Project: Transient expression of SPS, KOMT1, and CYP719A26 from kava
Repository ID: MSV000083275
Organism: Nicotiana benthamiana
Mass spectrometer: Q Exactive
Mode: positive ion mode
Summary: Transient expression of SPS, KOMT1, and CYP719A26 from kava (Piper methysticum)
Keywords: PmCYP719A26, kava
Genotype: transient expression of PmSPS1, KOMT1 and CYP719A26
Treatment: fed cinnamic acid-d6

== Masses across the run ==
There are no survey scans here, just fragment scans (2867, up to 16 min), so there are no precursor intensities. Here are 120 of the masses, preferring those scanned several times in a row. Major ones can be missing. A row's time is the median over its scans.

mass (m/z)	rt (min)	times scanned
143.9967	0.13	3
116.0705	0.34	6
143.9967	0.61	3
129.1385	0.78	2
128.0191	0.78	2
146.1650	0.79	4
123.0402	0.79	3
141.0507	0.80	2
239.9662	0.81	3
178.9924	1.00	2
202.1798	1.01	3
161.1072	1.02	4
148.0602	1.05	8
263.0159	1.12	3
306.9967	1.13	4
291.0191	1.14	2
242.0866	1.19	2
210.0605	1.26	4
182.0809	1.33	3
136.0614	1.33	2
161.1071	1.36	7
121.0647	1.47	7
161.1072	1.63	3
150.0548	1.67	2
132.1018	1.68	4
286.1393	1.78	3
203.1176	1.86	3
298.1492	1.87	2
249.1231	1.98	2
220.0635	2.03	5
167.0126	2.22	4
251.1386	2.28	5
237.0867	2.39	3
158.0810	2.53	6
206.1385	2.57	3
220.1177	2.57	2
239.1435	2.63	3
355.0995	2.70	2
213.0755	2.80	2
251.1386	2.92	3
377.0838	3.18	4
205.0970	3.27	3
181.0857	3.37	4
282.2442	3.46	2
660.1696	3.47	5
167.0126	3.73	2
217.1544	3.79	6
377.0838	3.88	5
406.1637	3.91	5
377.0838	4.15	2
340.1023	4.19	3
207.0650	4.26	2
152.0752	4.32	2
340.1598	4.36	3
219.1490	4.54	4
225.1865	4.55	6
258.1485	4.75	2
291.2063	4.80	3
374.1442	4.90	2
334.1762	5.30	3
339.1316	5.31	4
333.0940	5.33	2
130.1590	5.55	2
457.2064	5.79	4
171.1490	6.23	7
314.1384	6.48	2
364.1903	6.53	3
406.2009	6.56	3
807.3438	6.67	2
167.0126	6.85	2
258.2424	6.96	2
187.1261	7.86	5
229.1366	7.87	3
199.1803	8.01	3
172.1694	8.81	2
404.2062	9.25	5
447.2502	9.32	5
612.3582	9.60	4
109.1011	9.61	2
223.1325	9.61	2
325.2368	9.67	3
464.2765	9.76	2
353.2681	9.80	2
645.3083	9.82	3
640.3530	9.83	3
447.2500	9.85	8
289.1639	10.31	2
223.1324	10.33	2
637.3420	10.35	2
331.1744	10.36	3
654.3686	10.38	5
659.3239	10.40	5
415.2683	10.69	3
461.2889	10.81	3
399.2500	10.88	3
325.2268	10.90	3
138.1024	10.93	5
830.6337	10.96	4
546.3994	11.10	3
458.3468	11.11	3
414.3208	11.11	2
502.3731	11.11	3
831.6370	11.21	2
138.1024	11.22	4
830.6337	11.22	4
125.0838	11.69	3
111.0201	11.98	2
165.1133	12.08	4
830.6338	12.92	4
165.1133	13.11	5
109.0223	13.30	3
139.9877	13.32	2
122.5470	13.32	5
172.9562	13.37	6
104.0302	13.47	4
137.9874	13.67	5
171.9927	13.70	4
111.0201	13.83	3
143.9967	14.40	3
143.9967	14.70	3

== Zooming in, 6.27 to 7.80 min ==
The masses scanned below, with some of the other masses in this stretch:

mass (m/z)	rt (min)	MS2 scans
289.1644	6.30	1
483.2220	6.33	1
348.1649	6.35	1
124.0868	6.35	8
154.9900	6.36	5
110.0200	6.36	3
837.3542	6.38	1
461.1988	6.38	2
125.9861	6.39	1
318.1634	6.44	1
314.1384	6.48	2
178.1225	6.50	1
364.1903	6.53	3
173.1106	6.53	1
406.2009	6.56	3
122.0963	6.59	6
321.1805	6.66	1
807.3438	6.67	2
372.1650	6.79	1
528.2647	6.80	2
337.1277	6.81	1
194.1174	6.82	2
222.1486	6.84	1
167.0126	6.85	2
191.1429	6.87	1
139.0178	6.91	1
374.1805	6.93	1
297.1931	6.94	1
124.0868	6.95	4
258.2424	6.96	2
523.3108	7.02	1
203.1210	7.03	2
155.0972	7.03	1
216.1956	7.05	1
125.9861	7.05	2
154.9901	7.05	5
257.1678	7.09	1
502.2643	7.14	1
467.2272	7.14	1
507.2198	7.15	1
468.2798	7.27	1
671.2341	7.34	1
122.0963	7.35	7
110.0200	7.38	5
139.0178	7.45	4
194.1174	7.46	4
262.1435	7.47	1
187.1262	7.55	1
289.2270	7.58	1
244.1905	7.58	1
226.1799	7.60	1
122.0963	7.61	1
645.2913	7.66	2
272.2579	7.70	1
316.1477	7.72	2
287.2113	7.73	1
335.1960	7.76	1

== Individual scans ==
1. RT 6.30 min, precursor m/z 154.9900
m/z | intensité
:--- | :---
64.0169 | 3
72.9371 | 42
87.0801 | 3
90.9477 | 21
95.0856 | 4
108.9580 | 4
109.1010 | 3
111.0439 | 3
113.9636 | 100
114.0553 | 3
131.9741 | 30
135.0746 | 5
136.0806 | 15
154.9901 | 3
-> Likely inorganic or metal-containing ion.

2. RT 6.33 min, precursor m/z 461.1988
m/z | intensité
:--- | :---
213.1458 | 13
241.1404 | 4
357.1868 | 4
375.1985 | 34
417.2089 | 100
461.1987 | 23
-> Tentative composition C19H34NaO11+.
Assigned peaks: 213.1458 C10H22NaO3+; 241.1404 C11H22NaO4+; 375.1985 C16H32NaO8+ loss of C3H2O3; 417.2089 C18H34NaO9+ loss of CO2; 461.1987 precursor

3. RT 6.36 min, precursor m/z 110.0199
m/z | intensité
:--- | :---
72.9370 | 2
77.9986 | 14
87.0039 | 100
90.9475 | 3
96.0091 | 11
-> Likely inorganic or metal-containing ion. A better scan would help confirm this.

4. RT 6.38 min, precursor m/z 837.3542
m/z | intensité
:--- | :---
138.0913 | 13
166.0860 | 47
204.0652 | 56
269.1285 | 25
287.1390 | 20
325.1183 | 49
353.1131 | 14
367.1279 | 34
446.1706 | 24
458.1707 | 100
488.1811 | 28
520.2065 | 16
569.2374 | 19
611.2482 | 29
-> Tentative composition C42H53N4O14+. Likely class: Tetrapyrroles and derivatives. A better scan would help confirm this.
Assigned peaks: 138.0913 C8H12NO+; 166.0860 C9H12NO2+; 204.0652 C11H10NO3+; 269.1285 C16H17N2O2+; 287.1390 C16H19N2O3+; 325.1183 C18H17N2O4+; 353.1131 C19H17N2O5+; 367.1279 C20H19N2O5+; 446.1706 C25H24N3O5+; 458.1707 C26H24N3O5+; 488.1811 C27H26N3O6+; 520.2065 C28H30N3O7+

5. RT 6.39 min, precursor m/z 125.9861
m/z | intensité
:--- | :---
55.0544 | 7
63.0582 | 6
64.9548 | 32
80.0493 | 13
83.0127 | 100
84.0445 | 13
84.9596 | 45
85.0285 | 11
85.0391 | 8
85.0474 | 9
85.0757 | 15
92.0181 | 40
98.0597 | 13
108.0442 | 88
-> Formula: undetermined. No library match.

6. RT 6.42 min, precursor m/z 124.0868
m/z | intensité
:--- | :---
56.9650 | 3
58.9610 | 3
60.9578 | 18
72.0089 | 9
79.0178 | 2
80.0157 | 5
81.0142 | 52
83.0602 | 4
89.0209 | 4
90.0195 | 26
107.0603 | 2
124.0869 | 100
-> Tentative composition C6H10N3+.

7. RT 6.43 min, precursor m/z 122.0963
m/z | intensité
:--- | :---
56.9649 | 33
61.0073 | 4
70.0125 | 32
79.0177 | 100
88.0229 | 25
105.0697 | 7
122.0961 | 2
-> Tentative composition C8H12N+. This spectrum alone may not be enough to confirm it. Much of the strong signal is not assigned to this ion.

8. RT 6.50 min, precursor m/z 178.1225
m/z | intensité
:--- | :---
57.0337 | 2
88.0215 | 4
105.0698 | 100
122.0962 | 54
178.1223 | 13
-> [M+H]+ of C11H15NO, probably N-Phenethylpropionamide, CCC(=O)NCCc1ccccc1. Likely class: Benzene and substituted derivatives.
Assigned peaks: 105.0698 C8H9+ (*CCc1ccccc1); 122.0962 C8H12N+ (*NCCc1ccccc1); 178.1223 precursor
Possible structures for C11H15NO [M+H]+ (probability): N-Phenethylpropionamide, CCC(=O)NCCc1ccccc1 0.77; other 0.23

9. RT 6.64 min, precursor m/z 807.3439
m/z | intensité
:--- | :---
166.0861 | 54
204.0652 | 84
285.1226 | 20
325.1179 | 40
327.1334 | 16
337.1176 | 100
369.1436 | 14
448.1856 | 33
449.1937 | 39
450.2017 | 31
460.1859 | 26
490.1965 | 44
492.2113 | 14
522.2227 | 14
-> [M+H]+ of C41H50N4O13; a weak lead is C=CC1=C(C)C(Cc2[nH]c(C3c4[nH]c(Cc5[nH]c(C=O)c(C)c5CCOC5OC(CO)C(O)C(O)C5O)c(C)c4C(=O)C3C(=O)OC)c(CCC(=O)O)c2C)NC1=O or something close to it. Likely class: Tetrapyrroles and derivatives.
Assigned peaks: 166.0861 C9H12NO2+; 204.0652 C11H10NO3+; 285.1226 C16H17N2O3+; 325.1179 C18H17N2O4+; 327.1334 C18H19N2O4+; 337.1176 C19H17N2O4+; 369.1436 C20H21N2O5+; 448.1856 C25H26N3O5+; 449.1937 C25H27N3O5+•; 450.2017 C25H28N3O5+; 460.1859 C26H26N3O5+; 490.1965 C27H28N3O6+; 492.2113 C27H30N3O6+; 522.2227 C28H32N3O7+

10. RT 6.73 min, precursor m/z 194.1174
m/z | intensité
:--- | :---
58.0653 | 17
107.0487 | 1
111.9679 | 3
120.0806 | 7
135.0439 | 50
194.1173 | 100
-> [M]+ of C11H16NO2; a weak lead is (4-carboxyphenyl)methyl-trimethylazanium, C[N+](C)(C)Cc1ccc(C(=O)O)cc1 or something close to it.
Assigned peaks: 58.0653 C3H8N+; 120.0806 C8H10N+ loss of C3H6O2; 135.0439 C8H7O2+ loss of C3H9N; 194.1173 precursor
Possible structures for C11H16NO2 [M]+ (probability): (4-carboxyphenyl)methyl-trimethylazanium, C[N+](C)(C)Cc1ccc(C(=O)O)cc1 0.35; (3-carboxyphenyl)methyl-trimethylazanium, C[N+](C)(C)Cc1cccc(C(=O)O)c1 0.06; other 0.59

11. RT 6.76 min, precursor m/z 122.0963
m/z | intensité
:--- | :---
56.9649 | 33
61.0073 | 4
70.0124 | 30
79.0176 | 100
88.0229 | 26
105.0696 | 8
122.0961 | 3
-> Tentative composition C8H12N+. This spectrum alone may not be enough to confirm it. Much of the strong signal is not assigned to this ion.

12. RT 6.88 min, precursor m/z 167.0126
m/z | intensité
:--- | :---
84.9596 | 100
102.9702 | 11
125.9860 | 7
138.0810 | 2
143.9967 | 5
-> Likely inorganic or metal-containing ion.

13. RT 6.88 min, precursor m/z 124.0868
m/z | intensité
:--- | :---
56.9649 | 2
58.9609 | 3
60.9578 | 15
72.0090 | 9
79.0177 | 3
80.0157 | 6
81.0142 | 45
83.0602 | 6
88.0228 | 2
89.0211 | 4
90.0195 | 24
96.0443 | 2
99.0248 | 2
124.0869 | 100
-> Tentative composition C6H10N3+.

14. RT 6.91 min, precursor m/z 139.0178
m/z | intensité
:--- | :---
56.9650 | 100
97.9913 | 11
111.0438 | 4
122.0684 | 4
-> Reads as calcium adduct ion (CaC4H7N2O+). A better scan would help confirm this.

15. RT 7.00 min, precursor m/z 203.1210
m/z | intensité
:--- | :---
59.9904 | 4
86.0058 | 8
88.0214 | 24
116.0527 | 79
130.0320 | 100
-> [M+H]+ of C9H18N2OS, probably N,N-diethylmorpholine-4-carbothioamide, CCN(CC)C(=S)N1CCOCC1. Likely class: Oxazinanes.
Assigned peaks: 86.0058 C3H4NS+; 88.0214 C3H6NS+; 116.0527 C5H10NS+ (*C(=S)N(CC)CC); 130.0320 C5H8NOS+ (*C(=S)N1CCOCC1)
Possible structures for C9H18N2OS [M+H]+ (probability): N,N-diethylmorpholine-4-carbothioamide, CCN(CC)C(=S)N1CCOCC1 0.72; other 0.28

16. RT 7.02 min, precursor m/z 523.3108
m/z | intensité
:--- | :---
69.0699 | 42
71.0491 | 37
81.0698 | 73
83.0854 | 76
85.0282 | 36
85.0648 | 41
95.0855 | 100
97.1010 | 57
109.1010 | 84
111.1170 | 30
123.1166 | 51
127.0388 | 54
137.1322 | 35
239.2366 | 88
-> Ion C25H47O11+, likely [M+H]+ of C25H46O11; structure open.
Assigned peaks: 69.0699 C5H9+; 71.0491 C4H7O+; 81.0698 C6H9+; 83.0854 C6H11+; 85.0282 C4H5O2+; 85.0648 C5H9O+; 95.0855 C7H11+; 97.1010 C7H13+; 109.1010 C8H13+; 111.1170 C8H15+; 123.1166 C9H15+; 127.0388 C6H7O3+; 137.1322 C10H17+; 239.2366 C16H31O+

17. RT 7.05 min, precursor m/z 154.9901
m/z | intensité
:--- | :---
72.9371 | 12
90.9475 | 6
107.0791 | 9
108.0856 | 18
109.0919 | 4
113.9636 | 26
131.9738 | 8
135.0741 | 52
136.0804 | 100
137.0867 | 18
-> Reads as iron adduct ion (FeC4H7N2O+). A better scan would help confirm this.

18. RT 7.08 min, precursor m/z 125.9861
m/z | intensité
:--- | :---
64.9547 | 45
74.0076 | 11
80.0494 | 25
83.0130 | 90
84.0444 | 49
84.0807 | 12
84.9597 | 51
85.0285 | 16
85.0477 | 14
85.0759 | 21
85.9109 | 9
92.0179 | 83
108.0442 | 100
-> Formula: undetermined. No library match.

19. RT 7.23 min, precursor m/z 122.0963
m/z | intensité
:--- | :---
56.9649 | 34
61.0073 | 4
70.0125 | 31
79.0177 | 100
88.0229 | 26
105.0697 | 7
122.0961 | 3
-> Tentative composition C8H12N+. Possibly formed in the source. Much of the strong signal is not assigned to this ion.

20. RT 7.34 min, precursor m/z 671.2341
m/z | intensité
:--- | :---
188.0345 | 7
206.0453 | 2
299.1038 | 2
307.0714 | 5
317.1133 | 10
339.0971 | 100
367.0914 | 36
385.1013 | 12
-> Tentative composition C35H35N4O10+.
Assigned peaks: 188.0345 C10H6NO3+; 307.0714 C17H11N2O4+; 317.1133 C16H17N2O5+; 339.0971 C18H15N2O5+; 367.0914 C19H15N2O6+

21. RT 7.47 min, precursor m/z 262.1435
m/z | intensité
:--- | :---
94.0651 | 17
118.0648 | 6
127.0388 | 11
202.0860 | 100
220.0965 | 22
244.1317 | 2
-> Ion C15H20NO3+, likely [M+H]+ of C15H19NO3; structure open.
Assigned peaks: 94.0651 C6H8N+; 118.0648 C8H8N+; 127.0388 C6H7O3+; 202.0860 C12H12NO2+ loss of C3H8O; 220.0965 C12H14NO3+ loss of C3H6

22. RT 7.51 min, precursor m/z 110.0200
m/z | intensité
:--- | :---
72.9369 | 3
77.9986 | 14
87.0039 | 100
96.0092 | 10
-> Likely inorganic or metal-containing ion. A better scan would help confirm this.

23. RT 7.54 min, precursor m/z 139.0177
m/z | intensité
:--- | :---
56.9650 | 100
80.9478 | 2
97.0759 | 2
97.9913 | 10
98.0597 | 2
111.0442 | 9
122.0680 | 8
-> Reads as calcium adduct ion (CaC4H7N2O+). A better scan would help confirm this.

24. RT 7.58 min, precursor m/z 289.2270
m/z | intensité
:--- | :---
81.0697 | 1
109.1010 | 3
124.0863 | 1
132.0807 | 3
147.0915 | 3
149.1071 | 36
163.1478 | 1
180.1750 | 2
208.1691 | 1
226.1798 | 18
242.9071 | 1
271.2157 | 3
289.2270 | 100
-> Ion C18H29N2O+, likely [M+H]+ of C18H28N2O; structure open.
Assigned peaks: 109.1010 C8H13+; 132.0807 C9H10N+; 147.0915 C9H11N2+; 149.1071 C9H13N2+; 180.1750 C12H22N+; 271.2157 C18H27N2+ loss of H2O; 289.2270 precursor
Possible structures for C18H28N2O [M+H]+ (probability): CC(C)CCCCCC(=O)N1CCCC1c1cccnc1 (in silico) 0.11; CCCCCCCCC(=O)N1CCCC1c1cccnc1 (in silico) 0.05; other 0.84

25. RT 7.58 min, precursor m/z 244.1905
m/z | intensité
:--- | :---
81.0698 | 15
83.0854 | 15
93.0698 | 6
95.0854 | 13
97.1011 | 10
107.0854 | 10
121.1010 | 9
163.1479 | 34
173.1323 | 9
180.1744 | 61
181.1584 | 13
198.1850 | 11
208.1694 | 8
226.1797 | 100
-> Ion C13H26NO3+, likely [M+H]+ of C13H25NO3; structure open. Likely class: Fatty Acyls.
Assigned peaks: 81.0698 C6H9+; 83.0854 C6H11+; 93.0698 C7H9+; 95.0854 C7H11+; 97.1011 C7H13+; 107.0854 C8H11+; 121.1010 C9H13+; 163.1479 C12H19+; 173.1323 C13H17+; 180.1744 C12H22N+ loss of CH2O2 + H2O; 181.1584 C12H21O+ loss of CH5NO2; 198.1850 C12H24NO+ loss of CH2O2; 208.1694 C13H22NO+ loss of 2 H2O; 226.1797 C13H24NO2+ loss of H2O
Possible structures for C13H25NO3 [M+H]+ (probability): 13-amino-13-oxotridecanoic acid, NC(=O)CCCCCCCCCCCC(=O)O (in silico) 0.21; other 0.79

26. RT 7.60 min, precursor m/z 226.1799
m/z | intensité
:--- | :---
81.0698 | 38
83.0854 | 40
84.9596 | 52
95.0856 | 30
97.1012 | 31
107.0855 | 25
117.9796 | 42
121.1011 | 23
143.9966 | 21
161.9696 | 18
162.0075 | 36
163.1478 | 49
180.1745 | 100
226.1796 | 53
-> Appears at about the same time as scan 25, and together they fit one molecule, C13H25NO3, as [M+H]+ there and [M+H-H2O]+ here. The ion is then C13H24NO2+.
Assigned peaks: 81.0698 C6H9+; 83.0854 C6H11+; 95.0856 C7H11+; 97.1012 C7H13+; 107.0855 C8H11+; 121.1011 C9H13+; 163.1478 C12H19+ loss of CH5NO2; 180.1745 C12H22N+ loss of CH2O2; 226.1796 precursor

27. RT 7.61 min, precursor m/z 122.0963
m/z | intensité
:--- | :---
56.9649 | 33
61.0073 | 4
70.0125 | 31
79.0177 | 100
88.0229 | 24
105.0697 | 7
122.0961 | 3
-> Tentative composition C8H12N+. This spectrum alone may not be enough to confirm it. Much of the strong signal is not assigned to this ion.

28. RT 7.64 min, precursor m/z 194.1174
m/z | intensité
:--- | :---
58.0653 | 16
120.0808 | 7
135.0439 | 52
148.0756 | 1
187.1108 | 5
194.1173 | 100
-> [M]+ of C11H16NO2; a weak lead is (4-carboxyphenyl)methyl-trimethylazanium, C[N+](C)(C)Cc1ccc(C(=O)O)cc1 or something close to it.
Assigned peaks: 58.0653 C3H8N+; 120.0808 C8H10N+ loss of C3H6O2; 135.0439 C8H7O2+ loss of C3H9N; 194.1173 precursor
Possible structures for C11H16NO2 [M]+ (probability): (4-carboxyphenyl)methyl-trimethylazanium, C[N+](C)(C)Cc1ccc(C(=O)O)cc1 0.34; (3-carboxyphenyl)methyl-trimethylazanium, C[N+](C)(C)Cc1cccc(C(=O)O)c1 0.06; other 0.60

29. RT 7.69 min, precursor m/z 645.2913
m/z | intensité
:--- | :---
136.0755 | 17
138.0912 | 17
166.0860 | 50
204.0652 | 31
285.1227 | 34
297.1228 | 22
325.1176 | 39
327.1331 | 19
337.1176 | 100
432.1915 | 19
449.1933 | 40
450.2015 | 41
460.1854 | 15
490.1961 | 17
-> Ion C35H41N4O8+, likely [M+H]+ of C35H40N4O8; structure open. Likely class: Tetrapyrroles and derivatives.
Assigned peaks: 136.0755 C8H10NO+; 138.0912 C8H12NO+; 166.0860 C9H12NO2+; 204.0652 C11H10NO3+; 285.1227 C16H17N2O3+; 297.1228 C17H17N2O3+; 325.1176 C18H17N2O4+; 327.1331 C18H19N2O4+; 337.1176 C19H17N2O4+; 432.1915 C25H26N3O4+; 449.1933 C25H27N3O5+•; 450.2015 C25H28N3O5+; 460.1854 C26H26N3O5+; 490.1961 C27H28N3O6+
Possible structures for C35H40N4O8 [M+H]+ (probability): C=CC1=C(C)C(Cc2[nH]c(C3c4[nH]c(Cc5[nH]c(C=O)c(C)c5CCO)c(C)c4C(=O)C3C(=O)OC)c(CCC(=O)O)c2C)NC1=O 0.48; other 0.52

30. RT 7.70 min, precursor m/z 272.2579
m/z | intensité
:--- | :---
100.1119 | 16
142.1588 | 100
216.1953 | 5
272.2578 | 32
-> Ion C16H34NO2+, likely [M+H]+ of C16H33NO2; structure open.
Assigned peaks: 100.1119 C6H14N+; 142.1588 C9H20N+; 216.1953 C12H26NO2+ loss of C4H8; 272.2578 precursor
Possible structures for C16H34NO2 [M]+ (probability): tributyl-(2-ethoxy-2-oxoethyl)azanium, CCCC[N+](CCCC)(CCCC)CC(=O)OCC 0.13; other 0.87

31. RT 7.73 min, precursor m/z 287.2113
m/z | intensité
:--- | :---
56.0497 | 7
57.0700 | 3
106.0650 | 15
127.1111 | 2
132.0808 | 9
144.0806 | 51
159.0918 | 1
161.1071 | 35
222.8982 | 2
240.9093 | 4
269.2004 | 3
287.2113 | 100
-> Ion C18H27N2O+, likely [M+H]+ of C18H26N2O; structure open. Likely class: Pyridines and derivatives.
Assigned peaks: 56.0497 C3H6N+; 57.0700 C4H9+; 106.0650 C7H8N+; 132.0808 C9H10N+; 144.0806 C10H10N+; 161.1071 C10H13N2+; 269.2004 C18H25N2+ loss of H2O; 287.2113 precursor
Possible structures for C18H26N2O [M+H]+ (probability): CCCCCCCC(=O)N1CC=CCC1c1cccnc1 0.48; other 0.52

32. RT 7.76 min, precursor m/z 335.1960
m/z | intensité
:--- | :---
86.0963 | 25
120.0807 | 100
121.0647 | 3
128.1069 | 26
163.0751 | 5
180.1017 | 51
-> [M+H]+ of C18H26N2O4; a weak lead is COC(=O)C(Cc1ccccc1)NC(=O)C(CC(C)C)NC(C)=O or something close to it. Likely class: Carboxylic acids and derivatives.
Assigned peaks: 86.0963 C5H12N+; 120.0807 C8H10N+; 128.1069 C7H14NO+; 163.0751 C10H11O2+; 180.1017 C10H14NO2+

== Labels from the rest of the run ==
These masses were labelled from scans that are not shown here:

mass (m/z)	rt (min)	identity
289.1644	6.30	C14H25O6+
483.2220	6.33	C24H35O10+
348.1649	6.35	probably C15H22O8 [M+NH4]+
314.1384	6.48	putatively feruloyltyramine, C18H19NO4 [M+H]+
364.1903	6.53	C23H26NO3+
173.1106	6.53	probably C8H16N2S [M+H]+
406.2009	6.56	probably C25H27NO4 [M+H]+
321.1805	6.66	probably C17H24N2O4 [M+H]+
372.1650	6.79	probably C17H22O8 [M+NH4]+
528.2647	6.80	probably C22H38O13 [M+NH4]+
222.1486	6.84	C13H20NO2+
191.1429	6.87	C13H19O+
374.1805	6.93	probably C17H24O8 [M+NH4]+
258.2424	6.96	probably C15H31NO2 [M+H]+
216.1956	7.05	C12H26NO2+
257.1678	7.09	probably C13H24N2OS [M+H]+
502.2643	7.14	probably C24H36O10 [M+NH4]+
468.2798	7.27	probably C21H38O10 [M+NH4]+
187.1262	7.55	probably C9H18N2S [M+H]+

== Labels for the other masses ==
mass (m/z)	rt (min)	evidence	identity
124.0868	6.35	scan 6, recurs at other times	tentatively C6H10N3+ (perhaps background, or a peak's tail)
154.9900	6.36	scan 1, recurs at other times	probably an inorganic or metal-containing ion (perhaps background, or a peak's tail)
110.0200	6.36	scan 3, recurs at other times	probably an inorganic or metal-containing ion (perhaps background, or a peak's tail)
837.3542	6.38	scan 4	tentatively C42H53N4O14+
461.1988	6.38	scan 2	tentatively C19H34NaO11+
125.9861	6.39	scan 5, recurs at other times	unknown (perhaps background, or a peak's tail)
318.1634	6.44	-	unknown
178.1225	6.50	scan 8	likely N-Phenethylpropionamide, C11H15NO [M+H]+
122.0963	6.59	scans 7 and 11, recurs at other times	tentatively C8H12N+ (the spectrum may be mixed) (perhaps background, or a peak's tail)
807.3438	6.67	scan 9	tentatively C=CC1=C(C)C(Cc2[nH]c(C3c4[nH]c(Cc5[nH]c(C=O)c(C)c5CCOC5OC(CO)C(O)C(O)C5O)c(C)c4C(=O)C3C(=O)OC)c(CCC(=O)O)c2C)NC1=O or an isomer, C41H50N4O13 [M+H]+
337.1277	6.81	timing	probably [M+H-H2O]+ of the molecule that gives 372.1650 (C17H22O8)
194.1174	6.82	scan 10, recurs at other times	tentatively (4-carboxyphenyl)methyl-trimethylazanium or an isomer, C11H16NO2 [M]+, usually a lab contaminant (perhaps background, or a peak's tail)
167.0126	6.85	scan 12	probably an inorganic or metal-containing ion
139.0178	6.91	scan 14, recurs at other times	probably a calcium adduct ion (perhaps background, or a peak's tail)
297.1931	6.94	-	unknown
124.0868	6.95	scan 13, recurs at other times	tentatively C6H10N3+ (perhaps background, or a peak's tail)
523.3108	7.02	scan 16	probably C25H46O11 [M+H]+
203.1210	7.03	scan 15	likely N,N-diethylmorpholine-4-carbothioamide, C9H18N2OS [M+H]+, usually a lab contaminant
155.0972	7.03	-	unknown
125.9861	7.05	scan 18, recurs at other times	unknown (perhaps background, or a peak's tail)
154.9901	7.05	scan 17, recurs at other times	probably an iron adduct ion (perhaps background, or a peak's tail)
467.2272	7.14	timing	probably [M+H-H2O]+ of the molecule that gives 502.2643 (C24H36O10)
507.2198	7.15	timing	probably [M+Na]+ of the molecule that gives 502.2643 (C24H36O10)
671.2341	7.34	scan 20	tentatively C35H35N4O10+
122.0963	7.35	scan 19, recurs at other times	tentatively C8H12N+ (the spectrum may be mixed) (perhaps background, or a peak's tail)
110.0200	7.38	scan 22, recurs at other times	probably an inorganic or metal-containing ion (perhaps background, or a peak's tail)
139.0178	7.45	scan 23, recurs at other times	probably a calcium adduct ion (perhaps background, or a peak's tail)
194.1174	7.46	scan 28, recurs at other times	tentatively (4-carboxyphenyl)methyl-trimethylazanium or an isomer, C11H16NO2 [M]+, usually a lab contaminant (perhaps background, or a peak's tail)
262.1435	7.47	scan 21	probably C15H19NO3 [M+H]+
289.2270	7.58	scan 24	probably C18H28N2O [M+H]+
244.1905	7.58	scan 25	probably C13H25NO3 [M+H]+
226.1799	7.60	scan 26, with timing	probably [M+H-H2O]+ of the molecule that gives 244.1905 (C13H25NO3)
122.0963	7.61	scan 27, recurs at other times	tentatively C8H12N+ (the spectrum may be mixed) (perhaps background, or a peak's tail)
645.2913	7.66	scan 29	probably C35H40N4O8 [M+H]+
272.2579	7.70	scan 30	probably C16H33NO2 [M+H]+
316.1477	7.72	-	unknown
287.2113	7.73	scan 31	probably C18H26N2O [M+H]+
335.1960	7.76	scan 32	tentatively COC(=O)C(Cc1ccccc1)NC(=O)C(CC(C)C)NC(C)=O or an isomer, C18H26N2O4 [M+H]+

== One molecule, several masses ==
- At 6.79 min, 2 masses probably come from one molecule, C17H22O8: 372.1650 [M+NH4]+ and 337.1277 [M+H-H2O]+.
- At 7.14 min, 3 masses probably come from one molecule, C24H36O10: 502.2643 [M+NH4]+, 507.2198 [M+Na]+ and 467.2272 [M+H-H2O]+.
- At 7.58 min, 2 masses probably come from one molecule, C13H25NO3: 244.1905 [M+H]+ and 226.1799 [M+H-H2O]+.